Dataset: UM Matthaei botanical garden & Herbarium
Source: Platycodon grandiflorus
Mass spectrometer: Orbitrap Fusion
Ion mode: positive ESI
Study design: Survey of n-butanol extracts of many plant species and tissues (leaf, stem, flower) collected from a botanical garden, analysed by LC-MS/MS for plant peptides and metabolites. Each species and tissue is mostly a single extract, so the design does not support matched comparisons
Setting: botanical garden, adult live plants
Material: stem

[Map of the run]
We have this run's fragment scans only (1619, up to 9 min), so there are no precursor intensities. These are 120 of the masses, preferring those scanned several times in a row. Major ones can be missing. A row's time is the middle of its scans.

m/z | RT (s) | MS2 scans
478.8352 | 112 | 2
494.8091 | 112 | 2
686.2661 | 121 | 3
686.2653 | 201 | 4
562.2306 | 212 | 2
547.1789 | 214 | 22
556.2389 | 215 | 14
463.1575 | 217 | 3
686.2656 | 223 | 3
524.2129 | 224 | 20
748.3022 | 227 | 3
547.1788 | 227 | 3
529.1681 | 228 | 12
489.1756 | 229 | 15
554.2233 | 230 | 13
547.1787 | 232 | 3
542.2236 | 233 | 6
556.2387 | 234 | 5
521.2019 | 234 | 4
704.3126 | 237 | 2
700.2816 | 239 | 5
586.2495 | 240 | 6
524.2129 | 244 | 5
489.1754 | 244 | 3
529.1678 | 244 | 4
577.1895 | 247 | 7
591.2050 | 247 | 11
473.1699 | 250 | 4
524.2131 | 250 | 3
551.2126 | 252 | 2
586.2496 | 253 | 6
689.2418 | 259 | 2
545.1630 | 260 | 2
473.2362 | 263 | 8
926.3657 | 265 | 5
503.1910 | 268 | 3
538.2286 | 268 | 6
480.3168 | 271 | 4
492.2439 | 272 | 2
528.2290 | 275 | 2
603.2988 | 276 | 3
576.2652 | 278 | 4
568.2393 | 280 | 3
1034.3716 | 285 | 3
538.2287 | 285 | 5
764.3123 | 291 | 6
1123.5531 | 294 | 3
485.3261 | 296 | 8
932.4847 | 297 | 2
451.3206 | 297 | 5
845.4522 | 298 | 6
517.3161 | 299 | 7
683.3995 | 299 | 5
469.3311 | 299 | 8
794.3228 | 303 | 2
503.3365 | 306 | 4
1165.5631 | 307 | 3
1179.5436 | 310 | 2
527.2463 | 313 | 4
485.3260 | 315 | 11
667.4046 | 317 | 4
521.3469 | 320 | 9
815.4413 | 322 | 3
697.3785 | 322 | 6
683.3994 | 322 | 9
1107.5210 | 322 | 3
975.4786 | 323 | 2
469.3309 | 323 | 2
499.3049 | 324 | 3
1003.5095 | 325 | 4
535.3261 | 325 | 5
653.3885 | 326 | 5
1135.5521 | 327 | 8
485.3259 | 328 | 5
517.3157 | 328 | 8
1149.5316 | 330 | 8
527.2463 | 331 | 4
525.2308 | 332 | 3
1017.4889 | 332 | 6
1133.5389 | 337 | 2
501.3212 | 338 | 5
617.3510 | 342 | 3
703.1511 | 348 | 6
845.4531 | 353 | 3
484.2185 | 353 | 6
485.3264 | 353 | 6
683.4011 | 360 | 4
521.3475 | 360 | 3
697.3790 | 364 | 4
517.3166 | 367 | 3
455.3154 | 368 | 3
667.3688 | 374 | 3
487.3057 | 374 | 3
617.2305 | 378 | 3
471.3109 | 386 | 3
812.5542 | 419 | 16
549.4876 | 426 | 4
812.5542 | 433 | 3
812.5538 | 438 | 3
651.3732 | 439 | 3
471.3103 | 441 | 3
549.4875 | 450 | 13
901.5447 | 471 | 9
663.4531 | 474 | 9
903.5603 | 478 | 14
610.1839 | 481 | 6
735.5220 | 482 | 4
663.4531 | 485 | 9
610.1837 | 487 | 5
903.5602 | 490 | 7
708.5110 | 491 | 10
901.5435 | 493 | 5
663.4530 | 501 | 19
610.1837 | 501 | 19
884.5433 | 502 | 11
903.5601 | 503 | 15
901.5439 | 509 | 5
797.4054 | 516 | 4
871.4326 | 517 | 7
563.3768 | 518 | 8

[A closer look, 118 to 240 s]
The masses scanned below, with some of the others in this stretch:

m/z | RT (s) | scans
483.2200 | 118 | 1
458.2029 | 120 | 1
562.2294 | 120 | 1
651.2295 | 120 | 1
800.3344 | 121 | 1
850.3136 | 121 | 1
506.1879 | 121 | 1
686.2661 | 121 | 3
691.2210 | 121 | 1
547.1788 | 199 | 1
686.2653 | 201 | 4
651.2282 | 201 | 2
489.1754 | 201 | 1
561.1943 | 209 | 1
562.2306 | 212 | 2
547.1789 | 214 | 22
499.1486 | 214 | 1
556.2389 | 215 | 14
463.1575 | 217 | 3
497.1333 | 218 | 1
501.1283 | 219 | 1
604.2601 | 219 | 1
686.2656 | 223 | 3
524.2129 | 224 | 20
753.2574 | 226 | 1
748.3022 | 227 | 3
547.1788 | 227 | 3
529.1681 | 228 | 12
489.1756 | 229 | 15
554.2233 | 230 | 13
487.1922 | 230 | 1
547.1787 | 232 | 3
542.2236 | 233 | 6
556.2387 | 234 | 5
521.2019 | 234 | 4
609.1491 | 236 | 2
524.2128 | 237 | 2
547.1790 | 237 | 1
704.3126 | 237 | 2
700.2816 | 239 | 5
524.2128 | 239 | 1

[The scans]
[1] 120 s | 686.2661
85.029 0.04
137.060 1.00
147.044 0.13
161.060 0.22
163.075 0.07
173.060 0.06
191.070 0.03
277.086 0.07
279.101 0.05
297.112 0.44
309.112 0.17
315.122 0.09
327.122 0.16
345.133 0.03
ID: Likely formula C31H40O16 ([M+NH4]+, ion C31H44NO16+).
Assigned peaks:
- 85.029 = C4H5O2+
- 137.060 = C8H9O2+
- 147.044 = C9H7O2+
- 161.060 = C10H9O2+
- 163.075 = C10H11O2+
- 173.060 = C11H9O2+
- 277.086 = C18H13O3+
- 279.101 = C18H15O3+
- 297.112 = C18H17O4+
- 309.112 = C19H17O4+
- 315.122 = C18H19O5+
- 327.122 = C19H19O5+

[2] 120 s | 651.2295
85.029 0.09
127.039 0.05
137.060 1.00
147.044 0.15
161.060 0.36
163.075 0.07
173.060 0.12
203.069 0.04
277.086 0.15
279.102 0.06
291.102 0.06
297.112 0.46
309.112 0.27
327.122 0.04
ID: Comes out with scan 1, and together they fit one molecule, C31H40O16, as [M+NH4]+ there and [M+H-H2O]+ here. That would make the ion C31H39O15+.
Assigned peaks:
- 85.029 = C4H5O2+
- 127.039 = C6H7O3+
- 137.060 = C8H9O2+
- 147.044 = C9H7O2+
- 161.060 = C10H9O2+
- 163.075 = C10H11O2+
- 173.060 = C11H9O2+
- 277.086 = C18H13O3+
- 279.102 = C18H15O3+
- 291.102 = C19H15O3+
- 297.112 = C18H17O4+
- 309.112 = C19H17O4+
- 327.122 = C19H19O5+

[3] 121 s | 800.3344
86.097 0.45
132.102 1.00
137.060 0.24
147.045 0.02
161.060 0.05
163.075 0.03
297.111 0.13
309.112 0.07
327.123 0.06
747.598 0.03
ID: Small ions: 132.102 C6H14NO2+, 86.097 C5H12N+. Formula: undetermined. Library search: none.

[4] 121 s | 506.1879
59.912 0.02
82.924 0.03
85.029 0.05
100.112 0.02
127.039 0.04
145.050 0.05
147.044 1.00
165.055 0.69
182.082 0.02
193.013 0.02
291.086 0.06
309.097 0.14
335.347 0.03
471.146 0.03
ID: Level 3: related to the [M+NH4]+ ion of Fructofuranosyl 6-O-(4-hydroxybenzoyl)-alpha-D-glucopyranoside, O=C(OCC1OC(OC2(CO)OC(CO)C(O)C2O)C(O)C(O)C1O)c1ccc(O)cc1, with +C2H2 (+26.0157 Da). (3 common, 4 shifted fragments) That gives C21H28O13 ([M+NH4]+). Likely change: C2H2 more (two carbons and a double bond). The scaffold is a hypothesis.
Assigned peaks:
- 85.029 = C4H5O2+
- 127.039 = C6H7O3+
- 145.050 = C6H9O4+
- 147.044 = C9H7O2+
- 165.055 = C9H9O3+
- 309.097 = C15H17O7+

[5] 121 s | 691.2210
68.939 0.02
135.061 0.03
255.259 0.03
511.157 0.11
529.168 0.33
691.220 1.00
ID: Appears at about the same time as scan 1, and together they fit one molecule, C31H40O16, as [M+NH4]+ there and [M+Na]+ here. That would make the ion C31H40NaO16+.
Assigned peaks:
- 511.157 = C25H28NaO10+
- 529.168 = C25H30NaO11+
- 691.220 = C31H40NaO16+ precursor
Ranked candidates for C31H40O16 [M+Na]+:
- COc1cc(CC2C(=O)OCC2c2ccc(OC3OC(CO)C(O)C(O)C3O)c(OC)c2)ccc1OC1OC(CO)C(O)C(O)C1O (16%)
- not listed (84%)

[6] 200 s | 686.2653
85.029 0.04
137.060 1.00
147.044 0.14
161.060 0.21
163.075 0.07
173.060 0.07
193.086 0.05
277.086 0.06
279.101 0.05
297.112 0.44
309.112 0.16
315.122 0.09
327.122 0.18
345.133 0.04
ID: Likely formula C31H40O16 ([M+NH4]+, ion C31H44NO16+).
Assigned peaks:
- 137.060 = C8H9O2+
- 147.044 = C9H7O2+
- 161.060 = C10H9O2+
- 163.075 = C10H11O2+
- 173.060 = C11H9O2+
- 193.086 = C11H13O3+
- 277.086 = C18H13O3+
- 279.101 = C18H15O3+
- 297.112 = C18H17O4+
- 309.112 = C19H17O4+
- 315.122 = C18H19O5+
- 327.122 = C19H19O5+

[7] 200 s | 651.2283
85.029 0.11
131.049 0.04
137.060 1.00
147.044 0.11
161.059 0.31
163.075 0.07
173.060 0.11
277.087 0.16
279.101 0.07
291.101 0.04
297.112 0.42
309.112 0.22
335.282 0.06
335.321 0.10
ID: Elutes with scan 6, and together they fit one molecule, C31H40O16, as [M+NH4]+ there and [M+H-H2O]+ here. So this ion is probably C31H39O15+.
Assigned peaks:
- 85.029 = C4H5O2+
- 137.060 = C8H9O2+
- 147.044 = C9H7O2+
- 161.059 = C10H9O2+
- 163.075 = C10H11O2+
- 173.060 = C11H9O2+
- 277.087 = C18H13O3+
- 279.101 = C18H15O3+
- 291.101 = C19H15O3+
- 297.112 = C18H17O4+
- 309.112 = C19H17O4+

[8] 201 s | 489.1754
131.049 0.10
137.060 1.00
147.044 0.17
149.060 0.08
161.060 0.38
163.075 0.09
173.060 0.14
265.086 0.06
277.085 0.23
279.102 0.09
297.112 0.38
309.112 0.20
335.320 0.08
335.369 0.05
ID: The ion is C25H29O10+.
Assigned peaks:
- 131.049 = C9H7O+
- 137.060 = C8H9O2+
- 147.044 = C9H7O2+
- 149.060 = C9H9O2+
- 161.060 = C10H9O2+
- 163.075 = C10H11O2+
- 173.060 = C11H9O2+
- 265.086 = C17H13O3+
- 277.085 = C18H13O3+
- 279.102 = C18H15O3+
- 297.112 = C18H17O4+
- 309.112 = C19H17O4+

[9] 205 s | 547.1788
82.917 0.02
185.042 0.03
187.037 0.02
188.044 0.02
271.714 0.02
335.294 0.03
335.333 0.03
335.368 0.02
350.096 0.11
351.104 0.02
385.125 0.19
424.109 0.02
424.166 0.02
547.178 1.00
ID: Ion formula probably C25H32NaO12+. A better scan would help confirm this.
Assigned peaks:
- 185.042 = C6H10NaO5+
- 187.037 = C9H8NaO3+
- 188.044 = C9H9NaO3+•
- 350.096 = C15H19NaO8+•
- 351.104 = C15H20NaO8+
- 385.125 = C19H22NaO7+
- 547.178 = C25H32NaO12+ precursor

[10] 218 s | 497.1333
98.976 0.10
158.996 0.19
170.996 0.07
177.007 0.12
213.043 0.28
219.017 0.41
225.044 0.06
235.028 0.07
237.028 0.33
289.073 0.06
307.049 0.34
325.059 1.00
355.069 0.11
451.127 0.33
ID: Mass differences fit CH2O2 to 451.127. Ranked ion formulas (unconfirmed): C20H25N4O9S+, score 0.18. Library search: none.

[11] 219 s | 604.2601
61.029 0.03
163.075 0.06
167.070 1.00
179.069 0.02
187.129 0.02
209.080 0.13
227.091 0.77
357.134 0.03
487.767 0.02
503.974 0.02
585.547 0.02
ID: Likely formula C27H38O14 ([M+NH4]+, ion C27H42NO14+).
Assigned peaks:
- 163.075 = C10H11O2+
- 167.070 = C9H11O3+
- 209.080 = C11H13O4+
- 227.091 = C11H15O5+
Ranked candidates for C27H38O14 [M+NH4]+:
- COc1cc(C(OC2OC(CO)C(O)C(O)C2O)C(CO)Oc2c(OC)cc(CC(O)CO)cc2OC)ccc1O (in silico) (14%)
- COc1cc(C(O)C(CO)Oc2c(OC)cc(CC(O)CO)cc2OC)ccc1OC1OC(CO)C(O)C(O)C1O (in silico) (4%)
- not listed (82%)

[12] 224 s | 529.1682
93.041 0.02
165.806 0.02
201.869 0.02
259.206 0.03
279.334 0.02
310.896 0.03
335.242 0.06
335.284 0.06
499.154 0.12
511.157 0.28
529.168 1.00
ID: Ion formula probably C25H30NaO11+.
Assigned peaks:
- 259.206 = C18H27O+
- 511.157 = C25H28NaO10+
- 529.168 = C25H30NaO11+ precursor

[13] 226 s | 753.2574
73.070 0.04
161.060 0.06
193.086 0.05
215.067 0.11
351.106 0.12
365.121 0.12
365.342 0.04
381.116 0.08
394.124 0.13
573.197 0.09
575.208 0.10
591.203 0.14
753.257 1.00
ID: Likely formula C33H46O18 ([M+Na]+, ion C33H46NaO18+). Another ion of the same compound would help confirm this.
Assigned peaks:
- 161.060 = C10H9O2+
- 193.086 = C11H13O3+
- 215.067 = C11H12NaO3+
- 381.116 = C16H22NaO9+
- 575.208 = C27H36NaO12+
- 591.203 = C27H36NaO13+
- 753.257 = C33H46NaO18+ precursor

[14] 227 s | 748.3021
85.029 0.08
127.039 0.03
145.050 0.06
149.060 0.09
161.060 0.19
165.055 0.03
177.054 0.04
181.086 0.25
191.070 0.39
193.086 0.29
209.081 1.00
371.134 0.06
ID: Appears at about the same time as scan 13, and together they fit one molecule, C33H46O18, as [M+Na]+ there and [M+NH4]+ here. The ion is then C33H50NO18+.
Assigned peaks:
- 85.029 = C4H5O2+
- 145.050 = C6H9O4+
- 149.060 = C9H9O2+
- 161.060 = C10H9O2+
- 181.086 = C10H13O3+
- 191.070 = C11H11O3+
- 193.086 = C11H13O3+
- 209.081 = C11H13O4+
- 371.134 = C17H23O9+

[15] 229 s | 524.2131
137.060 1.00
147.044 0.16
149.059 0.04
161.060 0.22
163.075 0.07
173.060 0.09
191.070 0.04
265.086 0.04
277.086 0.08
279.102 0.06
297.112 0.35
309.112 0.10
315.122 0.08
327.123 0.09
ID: Likely formula C25H30O11 ([M+NH4]+, ion C25H34NO11+).
Assigned peaks:
- 137.060 = C8H9O2+
- 147.044 = C9H7O2+
- 161.060 = C10H9O2+
- 163.075 = C10H11O2+
- 173.060 = C11H9O2+
- 277.086 = C18H13O3+
- 279.102 = C18H15O3+
- 297.112 = C18H17O4+
- 315.122 = C18H19O5+
- 327.123 = C19H19O5+
Ranked candidates for C25H30O11 [M+NH4]+:
- COc1cc(C2Oc3c(OC4OC(CO)C(O)C(O)C4O)cc(C=CCO)cc3C2CO)ccc1O (6%)
- COc1cc(C2Oc3cc(C=CCO)ccc3OC2CO)ccc1OC1OC(CO)C(O)C(O)C1O (in silico) (4%)
- not listed (90%)

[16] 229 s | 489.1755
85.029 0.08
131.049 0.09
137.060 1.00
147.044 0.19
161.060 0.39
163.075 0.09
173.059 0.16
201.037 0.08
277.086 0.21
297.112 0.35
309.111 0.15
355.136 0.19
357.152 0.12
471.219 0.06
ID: Appears at about the same time as scan 15, and together they fit one molecule, C25H30O11, as [M+NH4]+ there and [M+H-H2O]+ here. The ion is then C25H29O10+.
Assigned peaks:
- 85.029 = C4H5O2+
- 131.049 = C9H7O+
- 137.060 = C8H9O2+
- 147.044 = C9H7O2+
- 161.060 = C10H9O2+
- 163.075 = C10H11O2+
- 173.059 = C11H9O2+
- 277.086 = C18H13O3+
- 297.112 = C18H17O4+
- 309.111 = C19H17O4+
- 357.152 = C17H25O8+

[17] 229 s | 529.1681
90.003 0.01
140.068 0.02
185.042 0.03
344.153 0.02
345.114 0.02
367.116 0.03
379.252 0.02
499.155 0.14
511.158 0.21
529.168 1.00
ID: Elutes with scan 15, and together they fit one molecule, C25H30O11, as [M+NH4]+ there and [M+Na]+ here. The ion is then C25H30NaO11+.
Assigned peaks:
- 185.042 = C6H10NaO5+
- 345.114 = C13H22NaO9+
- 499.155 = C24H28NaO10+
- 511.158 = C25H28NaO10+
- 529.168 = C25H30NaO11+ precursor

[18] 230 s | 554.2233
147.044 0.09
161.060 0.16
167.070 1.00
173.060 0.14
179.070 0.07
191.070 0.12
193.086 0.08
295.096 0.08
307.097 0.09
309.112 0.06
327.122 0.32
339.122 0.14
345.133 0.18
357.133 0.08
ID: Likely formula C26H32O12 ([M+NH4]+, ion C26H36NO12+).
Assigned peaks:
- 147.044 = C9H7O2+
- 161.060 = C10H9O2+
- 167.070 = C9H11O3+
- 173.060 = C11H9O2+
- 179.070 = C10H11O3+
- 191.070 = C11H11O3+
- 193.086 = C11H13O3+
- 295.096 = C18H15O4+
- 327.122 = C19H19O5+
- 345.133 = C19H21O6+
- 357.133 = C20H21O6+

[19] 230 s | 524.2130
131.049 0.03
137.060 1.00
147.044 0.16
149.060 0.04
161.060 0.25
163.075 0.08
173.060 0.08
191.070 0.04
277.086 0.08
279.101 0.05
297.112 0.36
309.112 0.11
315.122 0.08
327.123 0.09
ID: Likely formula C25H30O11 ([M+NH4]+, ion C25H34NO11+).
Assigned peaks:
- 137.060 = C8H9O2+
- 147.044 = C9H7O2+
- 149.060 = C9H9O2+
- 161.060 = C10H9O2+
- 163.075 = C10H11O2+
- 173.060 = C11H9O2+
- 277.086 = C18H13O3+
- 279.101 = C18H15O3+
- 297.112 = C18H17O4+
- 315.122 = C18H19O5+
- 327.123 = C19H19O5+
Ranked candidates for C25H30O11 [M+NH4]+:
- COc1cc(C2Oc3c(OC4OC(CO)C(O)C(O)C4O)cc(C=CCO)cc3C2CO)ccc1O (6%)
- COc1cc(C2Oc3cc(C=CCO)ccc3OC2CO)ccc1OC1OC(CO)C(O)C(O)C1O (in silico) (4%)
- not listed (90%)

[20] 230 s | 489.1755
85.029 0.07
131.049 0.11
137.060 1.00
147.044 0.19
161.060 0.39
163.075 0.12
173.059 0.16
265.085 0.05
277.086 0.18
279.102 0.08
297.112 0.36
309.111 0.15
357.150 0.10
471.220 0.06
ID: Comes out with scan 15, and together they fit one molecule, C25H30O11, as [M+NH4]+ there and [M+H-H2O]+ here. The ion is then C25H29O10+.
Assigned peaks:
- 85.029 = C4H5O2+
- 131.049 = C9H7O+
- 137.060 = C8H9O2+
- 147.044 = C9H7O2+
- 161.060 = C10H9O2+
- 163.075 = C10H11O2+
- 173.059 = C11H9O2+
- 265.085 = C17H13O3+
- 277.086 = C18H13O3+
- 279.102 = C18H15O3+
- 297.112 = C18H17O4+
- 309.111 = C19H17O4+

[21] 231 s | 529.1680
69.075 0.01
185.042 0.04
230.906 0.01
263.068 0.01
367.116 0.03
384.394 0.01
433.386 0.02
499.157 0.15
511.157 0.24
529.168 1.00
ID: Comes out with scan 15, and together they fit one molecule, C25H30O11, as [M+NH4]+ there and [M+Na]+ here. That would make the ion C25H30NaO11+.
Assigned peaks:
- 185.042 = C6H10NaO5+
- 263.068 = C15H12NaO3+
- 367.116 = C19H20NaO6+
- 499.157 = C24H28NaO10+
- 511.157 = C25H28NaO10+
- 529.168 = C25H30NaO11+ precursor

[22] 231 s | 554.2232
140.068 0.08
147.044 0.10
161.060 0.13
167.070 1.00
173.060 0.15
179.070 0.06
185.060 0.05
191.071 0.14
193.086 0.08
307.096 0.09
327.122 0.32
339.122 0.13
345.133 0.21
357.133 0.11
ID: Likely formula C26H32O12 ([M+NH4]+, ion C26H36NO12+).
Assigned peaks:
- 147.044 = C9H7O2+
- 161.060 = C10H9O2+
- 167.070 = C9H11O3+
- 173.060 = C11H9O2+
- 179.070 = C10H11O3+
- 185.060 = C12H9O2+
- 191.071 = C11H11O3+
- 193.086 = C11H13O3+
- 327.122 = C19H19O5+
- 345.133 = C19H21O6+
- 357.133 = C20H21O6+

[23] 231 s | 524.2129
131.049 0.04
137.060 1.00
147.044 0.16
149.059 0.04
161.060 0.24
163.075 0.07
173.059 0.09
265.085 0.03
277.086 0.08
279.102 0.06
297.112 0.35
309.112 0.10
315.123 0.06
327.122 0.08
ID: Likely formula C25H30O11 ([M+NH4]+, ion C25H34NO11+).
Assigned peaks:
- 137.060 = C8H9O2+
- 147.044 = C9H7O2+
- 149.059 = C9H9O2+
- 161.060 = C10H9O2+
- 163.075 = C10H11O2+
- 173.059 = C11H9O2+
- 277.086 = C18H13O3+
- 279.102 = C18H15O3+
- 297.112 = C18H17O4+
- 315.123 = C18H19O5+
- 327.122 = C19H19O5+
Ranked candidates for C25H30O11 [M+NH4]+:
- COc1cc(C2Oc3c(OC4OC(CO)C(O)C(O)C4O)cc(C=CCO)cc3C2CO)ccc1O (6%)
- COc1cc(C2Oc3cc(C=CCO)ccc3OC2CO)ccc1OC1OC(CO)C(O)C(O)C1O (in silico) (4%)
- not listed (90%)

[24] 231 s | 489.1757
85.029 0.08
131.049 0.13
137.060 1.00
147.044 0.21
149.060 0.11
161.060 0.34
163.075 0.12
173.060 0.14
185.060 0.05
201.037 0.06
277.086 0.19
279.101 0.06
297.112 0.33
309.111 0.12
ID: Elutes with scan 15, and together they fit one molecule, C25H30O11, as [M+NH4]+ there and [M+H-H2O]+ here. The ion is then C25H29O10+.
Assigned peaks:
- 85.029 = C4H5O2+
- 131.049 = C9H7O+
- 137.060 = C8H9O2+
- 147.044 = C9H7O2+
- 149.060 = C9H9O2+
- 161.060 = C10H9O2+
- 163.075 = C10H11O2+
- 173.060 = C11H9O2+
- 185.060 = C12H9O2+
- 277.086 = C18H13O3+
- 279.101 = C18H15O3+
- 297.112 = C18H17O4+
- 309.111 = C19H17O4+

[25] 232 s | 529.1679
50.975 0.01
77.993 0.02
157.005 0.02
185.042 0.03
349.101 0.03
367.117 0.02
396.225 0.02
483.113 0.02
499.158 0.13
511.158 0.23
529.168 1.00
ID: Appears at about the same time as scan 15, and the two masses fit one molecule, C25H30O11, as [M+NH4]+ there and [M+Na]+ here. The ion is then C25H30NaO11+.
Assigned peaks:
- 185.042 = C6H10NaO5+
- 499.158 = C24H28NaO10+
- 511.158 = C25H28NaO10+
- 529.168 = C25H30NaO11+ precursor

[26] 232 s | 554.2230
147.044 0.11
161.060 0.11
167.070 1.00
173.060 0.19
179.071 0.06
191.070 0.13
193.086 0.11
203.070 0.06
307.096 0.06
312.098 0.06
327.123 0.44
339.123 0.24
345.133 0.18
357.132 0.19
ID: Likely formula C26H32O12 ([M+NH4]+, ion C26H36NO12+).
Assigned peaks:
- 147.044 = C9H7O2+
- 161.060 = C10H9O2+
- 167.070 = C9H11O3+
- 173.060 = C11H9O2+
- 179.071 = C10H11O3+
- 191.070 = C11H11O3+
- 193.086 = C11H13O3+
- 203.070 = C12H11O3+
- 327.123 = C19H19O5+
- 345.133 = C19H21O6+
- 357.132 = C20H21O6+

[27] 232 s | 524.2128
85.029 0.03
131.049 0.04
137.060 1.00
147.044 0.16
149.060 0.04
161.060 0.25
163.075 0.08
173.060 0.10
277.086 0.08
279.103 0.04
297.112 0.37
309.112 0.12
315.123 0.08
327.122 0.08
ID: Likely formula C25H30O11 ([M+NH4]+, ion C25H34NO11+).
Assigned peaks:
- 131.049 = C9H7O+
- 137.060 = C8H9O2+
- 147.044 = C9H7O2+
- 161.060 = C10H9O2+
- 163.075 = C10H11O2+
- 173.060 = C11H9O2+
- 277.086 = C18H13O3+
- 297.112 = C18H17O4+
- 315.123 = C18H19O5+
- 327.122 = C19H19O5+
Ranked candidates for C25H30O11 [M+NH4]+:
- COc1cc(C2Oc3c(OC4OC(CO)C(O)C(O)C4O)cc(C=CCO)cc3C2CO)ccc1O (6%)
- COc1cc(C2Oc3cc(C=CCO)ccc3OC2CO)ccc1OC1OC(CO)C(O)C(O)C1O (in silico) (4%)
- not listed (90%)

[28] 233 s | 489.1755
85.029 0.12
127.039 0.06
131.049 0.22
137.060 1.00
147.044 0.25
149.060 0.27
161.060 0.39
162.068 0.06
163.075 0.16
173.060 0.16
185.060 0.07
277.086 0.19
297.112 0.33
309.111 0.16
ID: Comes out with scan 15, and together they fit one molecule, C25H30O11, as [M+NH4]+ there and [M+H-H2O]+ here. The ion is then C25H29O10+.
Assigned peaks:
- 85.029 = C4H5O2+
- 127.039 = C6H7O3+
- 131.049 = C9H7O+
- 137.060 = C8H9O2+
- 147.044 = C9H7O2+
- 149.060 = C9H9O2+
- 161.060 = C10H9O2+
- 163.075 = C10H11O2+
- 173.060 = C11H9O2+
- 185.060 = C12H9O2+
- 277.086 = C18H13O3+
- 297.112 = C18H17O4+
- 309.111 = C19H17O4+

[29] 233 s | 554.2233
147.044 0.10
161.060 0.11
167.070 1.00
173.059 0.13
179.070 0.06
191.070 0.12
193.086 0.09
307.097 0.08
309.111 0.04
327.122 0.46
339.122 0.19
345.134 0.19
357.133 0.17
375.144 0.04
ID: Likely formula C26H32O12 ([M+NH4]+, ion C26H36NO12+).
Assigned peaks:
- 147.044 = C9H7O2+
- 161.060 = C10H9O2+
- 167.070 = C9H11O3+
- 173.059 = C11H9O2+
- 179.070 = C10H11O3+
- 191.070 = C11H11O3+
- 193.086 = C11H13O3+
- 327.122 = C19H19O5+
- 345.134 = C19H21O6+
- 357.133 = C20H21O6+

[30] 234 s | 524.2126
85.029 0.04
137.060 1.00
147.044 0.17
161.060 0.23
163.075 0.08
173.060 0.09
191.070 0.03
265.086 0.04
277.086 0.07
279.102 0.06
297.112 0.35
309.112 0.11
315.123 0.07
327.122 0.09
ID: Likely formula C25H30O11 ([M+NH4]+, ion C25H34NO11+).
Assigned peaks:
- 137.060 = C8H9O2+
- 147.044 = C9H7O2+
- 161.060 = C10H9O2+
- 163.075 = C10H11O2+
- 173.060 = C11H9O2+
- 277.086 = C18H13O3+
- 279.102 = C18H15O3+
- 297.112 = C18H17O4+
- 315.123 = C18H19O5+
- 327.122 = C19H19O5+
Ranked candidates for C25H30O11 [M+NH4]+:
- COc1cc(C2Oc3c(OC4OC(CO)C(O)C(O)C4O)cc(C=CCO)cc3C2CO)ccc1O (6%)
- COc1cc(C2Oc3cc(C=CCO)ccc3OC2CO)ccc1OC1OC(CO)C(O)C(O)C1O (in silico) (4%)
- not listed (90%)

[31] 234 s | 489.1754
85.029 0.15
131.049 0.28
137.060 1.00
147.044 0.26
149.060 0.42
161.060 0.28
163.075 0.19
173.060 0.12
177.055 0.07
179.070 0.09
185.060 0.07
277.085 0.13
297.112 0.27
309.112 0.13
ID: Appears at about the same time as scan 15, and together they fit one molecule, C25H30O11, as [M+NH4]+ there and [M+H-H2O]+ here. That would make the ion C25H29O10+.
Assigned peaks:
- 85.029 = C4H5O2+
- 131.049 = C9H7O+
- 137.060 = C8H9O2+
- 147.044 = C9H7O2+
- 149.060 = C9H9O2+
- 161.060 = C10H9O2+
- 163.075 = C10H11O2+
- 173.060 = C11H9O2+
- 177.055 = C10H9O3+
- 179.070 = C10H11O3+
- 185.060 = C12H9O2+
- 277.085 = C18H13O3+
- 297.112 = C18H17O4+
- 309.112 = C19H17O4+

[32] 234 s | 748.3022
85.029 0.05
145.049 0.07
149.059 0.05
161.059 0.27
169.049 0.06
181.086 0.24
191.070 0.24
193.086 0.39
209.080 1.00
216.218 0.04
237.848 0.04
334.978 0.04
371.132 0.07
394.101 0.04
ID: Elutes with scan 13, and the two masses fit one molecule, C33H46O18, as [M+Na]+ there and [M+NH4]+ here. So this ion is probably C33H50NO18+.
Assigned peaks:
- 85.029 = C4H5O2+
- 145.049 = C6H9O4+
- 149.059 = C9H9O2+
- 161.059 = C10H9O2+
- 169.049 = C8H9O4+
- 181.086 = C10H13O3+
- 191.070 = C11H11O3+
- 193.086 = C11H13O3+
- 209.080 = C11H13O4+
- 371.132 = C17H23O9+

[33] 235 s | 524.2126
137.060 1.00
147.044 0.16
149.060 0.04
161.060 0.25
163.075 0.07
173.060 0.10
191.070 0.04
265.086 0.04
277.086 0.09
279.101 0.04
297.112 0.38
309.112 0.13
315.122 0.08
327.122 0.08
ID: Likely formula C25H30O11 ([M+NH4]+, ion C25H34NO11+).
Assigned peaks:
- 137.060 = C8H9O2+
- 147.044 = C9H7O2+
- 161.060 = C10H9O2+
- 163.075 = C10H11O2+
- 173.060 = C11H9O2+
- 277.086 = C18H13O3+
- 279.101 = C18H15O3+
- 297.112 = C18H17O4+
- 315.122 = C18H19O5+
- 327.122 = C19H19O5+
Ranked candidates for C25H30O11 [M+NH4]+:
- COc1cc(C2Oc3c(OC4OC(CO)C(O)C(O)C4O)cc(C=CCO)cc3C2CO)ccc1O (6%)
- COc1cc(C2Oc3cc(C=CCO)ccc3OC2CO)ccc1OC1OC(CO)C(O)C(O)C1O (in silico) (4%)
- not listed (90%)

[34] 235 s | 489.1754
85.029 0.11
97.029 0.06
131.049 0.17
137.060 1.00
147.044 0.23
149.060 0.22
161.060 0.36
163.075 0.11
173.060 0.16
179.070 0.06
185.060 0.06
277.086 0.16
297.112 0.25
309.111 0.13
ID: Appears at about the same time as scan 15, and together they fit one molecule, C25H30O11, as [M+NH4]+ there and [M+H-H2O]+ here. The ion is then C25H29O10+.
Assigned peaks:
- 85.029 = C4H5O2+
- 97.029 = C5H5O2+
- 131.049 = C9H7O+
- 137.060 = C8H9O2+
- 147.044 = C9H7O2+
- 149.060 = C9H9O2+
- 161.060 = C10H9O2+
- 163.075 = C10H11O2+
- 173.060 = C11H9O2+
- 179.070 = C10H11O3+
- 185.060 = C12H9O2+
- 277.086 = C18H13O3+
- 297.112 = C18H17O4+
- 309.111 = C19H17O4+

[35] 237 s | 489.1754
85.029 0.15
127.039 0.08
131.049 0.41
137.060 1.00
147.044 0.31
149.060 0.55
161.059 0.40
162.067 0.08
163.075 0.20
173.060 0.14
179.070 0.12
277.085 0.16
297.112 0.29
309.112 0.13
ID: Appears at about the same time as scan 15, and the two masses fit one molecule, C25H30O11, as [M+NH4]+ there and [M+H-H2O]+ here. The ion is then C25H29O10+.
Assigned peaks:
- 85.029 = C4H5O2+
- 127.039 = C6H7O3+
- 131.049 = C9H7O+
- 137.060 = C8H9O2+
- 147.044 = C9H7O2+
- 149.060 = C9H9O2+
- 161.059 = C10H9O2+
- 163.075 = C10H11O2+
- 173.060 = C11H9O2+
- 179.070 = C10H11O3+
- 277.085 = C18H13O3+
- 297.112 = C18H17O4+
- 309.112 = C19H17O4+

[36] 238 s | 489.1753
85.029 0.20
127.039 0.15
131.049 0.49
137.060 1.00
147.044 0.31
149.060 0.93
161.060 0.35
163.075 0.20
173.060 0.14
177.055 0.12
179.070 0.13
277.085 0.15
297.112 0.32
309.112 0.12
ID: Appears at about the same time as scan 15, and the two masses fit one molecule, C25H30O11, as [M+NH4]+ there and [M+H-H2O]+ here. The ion is then C25H29O10+.
Assigned peaks:
- 85.029 = C4H5O2+
- 127.039 = C6H7O3+
- 131.049 = C9H7O+
- 137.060 = C8H9O2+
- 147.044 = C9H7O2+
- 149.060 = C9H9O2+
- 161.060 = C10H9O2+
- 163.075 = C10H11O2+
- 173.060 = C11H9O2+
- 177.055 = C10H9O3+
- 179.070 = C10H11O3+
- 277.085 = C18H13O3+
- 297.112 = C18H17O4+
- 309.112 = C19H17O4+

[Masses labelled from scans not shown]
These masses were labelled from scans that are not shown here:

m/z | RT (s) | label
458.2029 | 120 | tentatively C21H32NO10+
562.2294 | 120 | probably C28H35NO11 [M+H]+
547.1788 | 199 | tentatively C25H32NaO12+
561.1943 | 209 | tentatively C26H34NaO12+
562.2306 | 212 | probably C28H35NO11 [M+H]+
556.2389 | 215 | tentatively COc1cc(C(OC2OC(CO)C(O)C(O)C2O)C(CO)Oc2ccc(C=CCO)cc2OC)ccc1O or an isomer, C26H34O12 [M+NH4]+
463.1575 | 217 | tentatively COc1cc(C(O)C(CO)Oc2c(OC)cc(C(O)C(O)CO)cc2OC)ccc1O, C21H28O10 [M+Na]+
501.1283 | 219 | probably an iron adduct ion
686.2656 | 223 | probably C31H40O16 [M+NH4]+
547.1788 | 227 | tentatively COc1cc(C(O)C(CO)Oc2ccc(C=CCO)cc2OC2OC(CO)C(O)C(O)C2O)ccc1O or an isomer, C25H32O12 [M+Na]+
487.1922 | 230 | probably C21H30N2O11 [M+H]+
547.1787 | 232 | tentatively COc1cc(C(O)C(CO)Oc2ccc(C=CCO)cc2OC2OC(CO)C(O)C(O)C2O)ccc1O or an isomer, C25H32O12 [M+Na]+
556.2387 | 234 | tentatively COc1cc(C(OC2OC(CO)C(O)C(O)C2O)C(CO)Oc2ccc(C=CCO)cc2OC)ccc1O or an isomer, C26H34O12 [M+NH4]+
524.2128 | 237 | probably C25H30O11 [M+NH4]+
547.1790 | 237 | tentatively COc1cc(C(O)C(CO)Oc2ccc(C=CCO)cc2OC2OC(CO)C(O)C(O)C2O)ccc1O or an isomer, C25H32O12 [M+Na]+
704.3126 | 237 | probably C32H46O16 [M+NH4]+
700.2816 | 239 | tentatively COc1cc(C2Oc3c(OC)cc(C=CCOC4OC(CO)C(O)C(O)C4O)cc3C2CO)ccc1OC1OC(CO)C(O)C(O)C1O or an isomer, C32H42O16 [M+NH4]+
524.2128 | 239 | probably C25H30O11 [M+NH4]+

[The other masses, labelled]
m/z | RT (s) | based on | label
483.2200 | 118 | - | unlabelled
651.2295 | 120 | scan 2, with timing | probably [M+H-H2O]+ of the molecule that gives 686.2661 (C31H40O16)
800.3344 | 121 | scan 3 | unlabelled
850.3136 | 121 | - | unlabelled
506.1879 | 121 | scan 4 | probably C21H28O13 [M+NH4]+
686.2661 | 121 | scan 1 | probably C31H40O16 [M+NH4]+
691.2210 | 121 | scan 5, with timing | probably [M+Na]+ of the molecule that gives 686.2661 (C31H40O16)
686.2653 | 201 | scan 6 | probably C31H40O16 [M+NH4]+
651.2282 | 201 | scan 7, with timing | probably [M+H-H2O]+ of the molecule that gives 686.2653 (C31H40O16)
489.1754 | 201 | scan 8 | C25H29O10+
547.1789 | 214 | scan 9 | tentatively C25H32NaO12+
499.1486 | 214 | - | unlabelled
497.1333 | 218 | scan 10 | unlabelled
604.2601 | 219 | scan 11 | probably C27H38O14 [M+NH4]+
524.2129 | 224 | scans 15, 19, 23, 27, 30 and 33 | probably C25H30O11 [M+NH4]+
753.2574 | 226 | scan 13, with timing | probably [M+Na]+ of the molecule that gives 748.3022 (C33H46O18)
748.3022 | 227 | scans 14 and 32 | probably C33H46O18 [M+NH4]+
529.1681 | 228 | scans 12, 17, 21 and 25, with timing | probably [M+Na]+ of the molecule that gives 524.2129 (C25H30O11)
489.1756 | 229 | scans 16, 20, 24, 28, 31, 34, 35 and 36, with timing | probably [M+H-H2O]+ of the molecule that gives 524.2129 (C25H30O11)
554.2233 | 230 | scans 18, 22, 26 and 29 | probably C26H32O12 [M+NH4]+
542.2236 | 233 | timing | probably [M+NH4]+ of the molecule that gives 547.1787 (C25H32O12)
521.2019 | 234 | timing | probably [M+H-H2O]+ of the molecule that gives 556.2387 (C26H34O12)
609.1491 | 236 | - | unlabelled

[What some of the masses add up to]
- At 121 s, 3 masses probably come from one molecule, C31H40O16: 686.2661 [M+NH4]+, 691.2210 [M+Na]+ and 651.2295 [M+H-H2O]+.
- At 201 s, 2 masses probably come from one molecule, C31H40O16: 686.2653 [M+NH4]+ and 651.2282 [M+H-H2O]+.
- At 224 s, 3 masses probably come from one molecule, C25H30O11: 524.2129 [M+NH4]+, 529.1681 [M+Na]+ and 489.1756 [M+H-H2O]+.
- At 227 s, 2 masses probably come from one molecule, C33H46O18: 748.3022 [M+NH4]+ and 753.2574 [M+Na]+.
- At 232 s, 2 masses probably come from one molecule, tentatively COc1cc(C(O)C(CO)Oc2ccc(C=CCO)cc2OC2OC(CO)C(O)C(O)C2O)ccc1O or an isomer (C25H32O12): 547.1787 [M+Na]+ and 542.2236 [M+NH4]+.
- At 234 s, 2 masses probably come from one molecule, tentatively COc1cc(C(OC2OC(CO)C(O)C(O)C2O)C(CO)Oc2ccc(C=CCO)cc2OC)ccc1O or an isomer (C26H34O12): 556.2387 [M+NH4]+ and 521.2019 [M+H-H2O]+.